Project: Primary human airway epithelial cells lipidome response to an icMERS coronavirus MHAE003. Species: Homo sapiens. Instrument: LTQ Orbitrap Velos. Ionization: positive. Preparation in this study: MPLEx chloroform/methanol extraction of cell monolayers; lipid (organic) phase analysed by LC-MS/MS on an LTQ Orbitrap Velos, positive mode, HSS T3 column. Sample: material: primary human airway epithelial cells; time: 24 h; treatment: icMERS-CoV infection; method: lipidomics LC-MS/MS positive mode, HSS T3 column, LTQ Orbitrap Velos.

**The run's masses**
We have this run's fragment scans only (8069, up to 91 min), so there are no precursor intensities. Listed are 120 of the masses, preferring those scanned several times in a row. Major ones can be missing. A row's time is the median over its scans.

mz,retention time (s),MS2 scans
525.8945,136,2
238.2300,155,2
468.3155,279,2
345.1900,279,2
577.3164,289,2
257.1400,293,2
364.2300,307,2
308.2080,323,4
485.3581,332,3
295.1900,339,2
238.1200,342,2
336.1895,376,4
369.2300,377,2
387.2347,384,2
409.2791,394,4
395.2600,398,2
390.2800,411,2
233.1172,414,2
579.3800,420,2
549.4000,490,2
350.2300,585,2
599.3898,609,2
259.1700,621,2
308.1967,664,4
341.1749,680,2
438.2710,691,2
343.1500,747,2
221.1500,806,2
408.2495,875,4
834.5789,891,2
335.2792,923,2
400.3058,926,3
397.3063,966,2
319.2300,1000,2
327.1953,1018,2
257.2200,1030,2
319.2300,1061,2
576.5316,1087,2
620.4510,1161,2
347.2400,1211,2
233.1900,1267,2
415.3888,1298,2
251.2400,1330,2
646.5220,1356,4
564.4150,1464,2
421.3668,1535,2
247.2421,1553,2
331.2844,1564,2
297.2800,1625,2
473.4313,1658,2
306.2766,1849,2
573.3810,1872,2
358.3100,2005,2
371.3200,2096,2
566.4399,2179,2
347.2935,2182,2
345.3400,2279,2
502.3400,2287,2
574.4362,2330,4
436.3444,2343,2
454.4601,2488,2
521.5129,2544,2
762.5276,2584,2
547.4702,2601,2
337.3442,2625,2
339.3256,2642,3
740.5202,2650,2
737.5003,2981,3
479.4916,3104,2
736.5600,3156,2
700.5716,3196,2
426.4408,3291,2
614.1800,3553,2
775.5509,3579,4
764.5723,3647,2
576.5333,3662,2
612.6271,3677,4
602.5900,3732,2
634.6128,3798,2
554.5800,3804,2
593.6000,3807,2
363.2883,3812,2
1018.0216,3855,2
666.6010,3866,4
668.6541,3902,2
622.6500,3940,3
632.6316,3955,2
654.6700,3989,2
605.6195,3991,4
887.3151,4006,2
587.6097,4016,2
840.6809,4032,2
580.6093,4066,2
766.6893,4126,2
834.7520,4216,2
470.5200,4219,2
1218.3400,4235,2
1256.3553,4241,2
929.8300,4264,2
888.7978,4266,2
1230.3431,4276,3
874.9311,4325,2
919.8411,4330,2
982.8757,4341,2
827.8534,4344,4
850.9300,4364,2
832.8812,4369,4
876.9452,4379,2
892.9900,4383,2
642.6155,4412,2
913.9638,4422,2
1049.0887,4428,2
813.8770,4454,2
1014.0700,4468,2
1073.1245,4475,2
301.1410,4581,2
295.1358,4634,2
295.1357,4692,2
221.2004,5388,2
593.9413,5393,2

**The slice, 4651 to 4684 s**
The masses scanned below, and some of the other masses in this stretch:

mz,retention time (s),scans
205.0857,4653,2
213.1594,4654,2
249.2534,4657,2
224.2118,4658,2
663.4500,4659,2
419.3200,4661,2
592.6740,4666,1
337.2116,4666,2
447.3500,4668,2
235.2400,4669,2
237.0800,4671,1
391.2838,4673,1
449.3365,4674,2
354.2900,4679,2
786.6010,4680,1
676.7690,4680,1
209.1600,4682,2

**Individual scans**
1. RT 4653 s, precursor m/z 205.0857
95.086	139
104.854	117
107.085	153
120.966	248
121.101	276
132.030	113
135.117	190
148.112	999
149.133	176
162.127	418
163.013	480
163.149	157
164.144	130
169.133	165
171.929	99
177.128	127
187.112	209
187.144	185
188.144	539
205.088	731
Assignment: Ion formula probably C12H13O3+. This scan alone may not settle the call.

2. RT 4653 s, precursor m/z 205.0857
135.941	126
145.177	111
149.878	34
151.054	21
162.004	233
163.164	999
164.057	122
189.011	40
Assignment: Ion formula probably C12H13O3+. This scan alone may not settle the call. Much of the strong signal is not assigned to this ion.

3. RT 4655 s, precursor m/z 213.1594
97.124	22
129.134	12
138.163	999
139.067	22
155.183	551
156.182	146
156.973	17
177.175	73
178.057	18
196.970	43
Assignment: Ion formula probably C11H21N2O2+. Much of the strong signal is not assigned to this ion.

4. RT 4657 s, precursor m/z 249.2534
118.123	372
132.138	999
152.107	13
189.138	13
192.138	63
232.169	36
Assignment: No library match. No confident formula. Fragments with one fitting formula: 132.138 C7H18NO+, 118.123 C6H16NO+.

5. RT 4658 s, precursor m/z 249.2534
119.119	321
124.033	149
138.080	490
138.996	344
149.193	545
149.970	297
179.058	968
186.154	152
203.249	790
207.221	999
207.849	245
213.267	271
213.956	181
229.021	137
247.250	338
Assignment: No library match. No confident formula. Precursor loses CH2O2 to 203.249. Fragments with one fitting formula: 119.119 C5H15N2O+.

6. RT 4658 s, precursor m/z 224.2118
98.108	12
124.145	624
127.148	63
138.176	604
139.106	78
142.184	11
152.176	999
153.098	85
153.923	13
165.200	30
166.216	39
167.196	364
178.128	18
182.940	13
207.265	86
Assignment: Composition C13H26N3+; not identified further. This scan alone may not settle the call. Much of the strong signal is not assigned to this ion.

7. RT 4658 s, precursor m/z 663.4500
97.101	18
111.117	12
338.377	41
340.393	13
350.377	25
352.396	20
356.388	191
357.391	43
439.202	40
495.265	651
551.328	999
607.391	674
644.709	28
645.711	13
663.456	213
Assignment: Tentatively Tris(2,4-di-tert-butylphenyl)phosphate, CC(C)(C)c1ccc(OP(=O)(Oc2ccc(C(C)(C)C)cc2C(C)(C)C)Oc2ccc(C(C)(C)C)cc2C(C)(C)C)c(C(C)(C)C)c1 (C42H63O4P, [M+H]+).
Peak formulas, by exact mass:
  439.202 = C26H32O4P+
  495.265 = C30H40O4P+
  551.328 = C34H48O4P+
  607.391 = C38H56O4P+ (loss of C4H8)
  663.456 = C42H64O4P+ precursor
Chance of each structure for C42H63O4P [M+H]+:
  Tris(2,4-di-tert-butylphenyl)phosphate, CC(C)(C)c1ccc(OP(=O)(Oc2ccc(C(C)(C)C)cc2C(C)(C)C)Oc2ccc(C(C)(C)C)cc2C(C)(C)C)c(C(C)(C)C)c1 (0.65)
  not listed (0.35)

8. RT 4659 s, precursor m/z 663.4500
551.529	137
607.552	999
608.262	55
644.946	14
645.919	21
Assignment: Composition C42H64O4P+; not identified further. This scan alone may not settle the call. Much of the strong signal is not assigned to this ion.

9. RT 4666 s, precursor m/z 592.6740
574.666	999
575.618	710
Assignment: Ion formula probably C41H86N+.

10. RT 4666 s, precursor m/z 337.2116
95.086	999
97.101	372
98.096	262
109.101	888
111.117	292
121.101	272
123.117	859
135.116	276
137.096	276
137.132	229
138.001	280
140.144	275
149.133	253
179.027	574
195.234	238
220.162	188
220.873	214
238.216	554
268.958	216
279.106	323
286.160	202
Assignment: Ion formula probably C18H29N2O4+. This scan alone may not settle the call.
Peak formulas, by exact mass:
  95.086 = C7H11+
  97.101 = C7H13+
  98.096 = C6H12N+
  109.101 = C8H13+
  111.117 = C8H15+
  121.101 = C9H13+
  123.117 = C9H15+
  135.116 = C10H15+
  137.096 = C9H13O+
  137.132 = C10H17+
  140.144 = C9H18N+
  149.133 = C11H17+
  238.216 = C15H28NO+ (loss of C3HNO3)

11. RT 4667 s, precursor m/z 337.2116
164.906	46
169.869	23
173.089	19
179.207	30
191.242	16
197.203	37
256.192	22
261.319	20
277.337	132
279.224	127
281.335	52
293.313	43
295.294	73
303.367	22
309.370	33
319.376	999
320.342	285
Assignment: Ion formula probably C18H29N2O4+. This scan alone may not settle the call. Much of the strong signal is not assigned to this ion.

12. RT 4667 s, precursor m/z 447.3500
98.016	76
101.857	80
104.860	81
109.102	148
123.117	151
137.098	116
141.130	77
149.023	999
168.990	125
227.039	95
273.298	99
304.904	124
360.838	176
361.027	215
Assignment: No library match. No confident formula. Fragments with one fitting formula: 123.117 C9H15+, 109.102 C8H13+.

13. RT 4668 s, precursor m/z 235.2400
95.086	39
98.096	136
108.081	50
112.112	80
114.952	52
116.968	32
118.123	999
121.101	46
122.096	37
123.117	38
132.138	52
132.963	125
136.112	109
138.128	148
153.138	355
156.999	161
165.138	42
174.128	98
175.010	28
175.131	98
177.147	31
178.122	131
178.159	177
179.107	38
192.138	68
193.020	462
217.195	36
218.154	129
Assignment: Possibly a dimer of the ion at 118.123. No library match. No confident formula.

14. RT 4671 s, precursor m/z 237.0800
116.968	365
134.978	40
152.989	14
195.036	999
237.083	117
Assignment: Likely inorganic or metal-containing ion.

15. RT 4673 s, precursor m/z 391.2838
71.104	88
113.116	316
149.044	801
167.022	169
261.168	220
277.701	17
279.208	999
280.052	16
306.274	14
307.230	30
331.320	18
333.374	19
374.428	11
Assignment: Likely siloxane background ion.

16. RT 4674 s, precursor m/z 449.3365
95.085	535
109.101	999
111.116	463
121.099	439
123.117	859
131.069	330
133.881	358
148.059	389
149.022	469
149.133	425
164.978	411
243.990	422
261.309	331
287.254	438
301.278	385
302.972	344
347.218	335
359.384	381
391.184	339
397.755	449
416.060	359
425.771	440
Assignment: Ion formula probably C26H45N2O4+. This scan alone may not settle the call.

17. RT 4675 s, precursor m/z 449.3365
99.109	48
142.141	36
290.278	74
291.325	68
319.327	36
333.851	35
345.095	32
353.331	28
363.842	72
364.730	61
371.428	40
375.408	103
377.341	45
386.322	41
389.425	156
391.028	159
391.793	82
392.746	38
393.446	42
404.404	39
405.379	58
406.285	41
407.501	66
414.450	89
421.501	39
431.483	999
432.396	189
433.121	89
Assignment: Ion formula probably C26H45N2O4+. This scan alone may not settle the call. Much of the strong signal is not assigned to this ion.

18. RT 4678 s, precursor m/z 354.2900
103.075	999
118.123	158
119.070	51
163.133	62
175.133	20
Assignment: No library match. No confident formula. Fragments with one fitting formula: 119.070 C5H11O3+, 118.123 C6H16NO+.

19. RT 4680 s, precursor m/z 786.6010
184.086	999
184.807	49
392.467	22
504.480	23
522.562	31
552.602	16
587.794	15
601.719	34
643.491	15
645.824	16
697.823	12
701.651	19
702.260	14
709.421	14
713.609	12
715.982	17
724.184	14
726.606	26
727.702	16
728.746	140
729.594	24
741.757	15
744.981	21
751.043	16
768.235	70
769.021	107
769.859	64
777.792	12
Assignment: Ion formula probably C44H85NO8P+. This scan alone may not settle the call.

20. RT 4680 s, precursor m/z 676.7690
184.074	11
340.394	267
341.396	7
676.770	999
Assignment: Ion formula probably C47H98N+.
Peak formulas, by exact mass:
  340.394 = C23H50N+
  676.770 = C47H98N+ precursor

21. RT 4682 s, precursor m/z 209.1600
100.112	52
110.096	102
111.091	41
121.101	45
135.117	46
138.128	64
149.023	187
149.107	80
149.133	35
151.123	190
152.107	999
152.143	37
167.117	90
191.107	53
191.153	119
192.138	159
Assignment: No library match. No confident formula.

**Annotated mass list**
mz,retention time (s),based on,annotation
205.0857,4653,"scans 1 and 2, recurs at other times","tentatively C12H13O3+ (perhaps background, or a peak's tail)"
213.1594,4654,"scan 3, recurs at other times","tentatively C11H21N2O2+ (the spectrum may be mixed) (perhaps background, or a peak's tail)"
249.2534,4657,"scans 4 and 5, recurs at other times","unlabelled (perhaps background, or a peak's tail)"
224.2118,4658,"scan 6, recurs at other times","probably C13H26N3+ (the spectrum may be mixed) (perhaps background, or a peak's tail)"
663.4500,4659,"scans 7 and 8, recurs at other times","tentatively Tris(2,4-di-tert-butylphenyl)phosphate, C42H63O4P [M+H]+, usually a lab contaminant (perhaps background, or a peak's tail)"
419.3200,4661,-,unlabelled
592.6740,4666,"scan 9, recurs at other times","tentatively C41H86N+ (perhaps background, or a peak's tail)"
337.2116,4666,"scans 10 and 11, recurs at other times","tentatively C18H29N2O4+ (perhaps background, or a peak's tail)"
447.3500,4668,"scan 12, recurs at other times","unlabelled (perhaps background, or a peak's tail)"
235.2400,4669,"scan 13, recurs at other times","unlabelled (perhaps background, or a peak's tail)"
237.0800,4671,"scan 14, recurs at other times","probably an inorganic or metal-containing ion (perhaps background, or a peak's tail)"
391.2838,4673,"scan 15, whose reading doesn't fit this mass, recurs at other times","unlabelled (perhaps background, or a peak's tail)"
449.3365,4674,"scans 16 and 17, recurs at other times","tentatively C26H45N2O4+ (perhaps background, or a peak's tail)"
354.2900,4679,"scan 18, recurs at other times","unlabelled (perhaps background, or a peak's tail)"
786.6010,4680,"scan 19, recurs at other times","tentatively C44H85NO8P+ (perhaps background, or a peak's tail)"
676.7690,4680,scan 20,tentatively C47H98N+
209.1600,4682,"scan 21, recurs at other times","unlabelled (perhaps background, or a peak's tail)"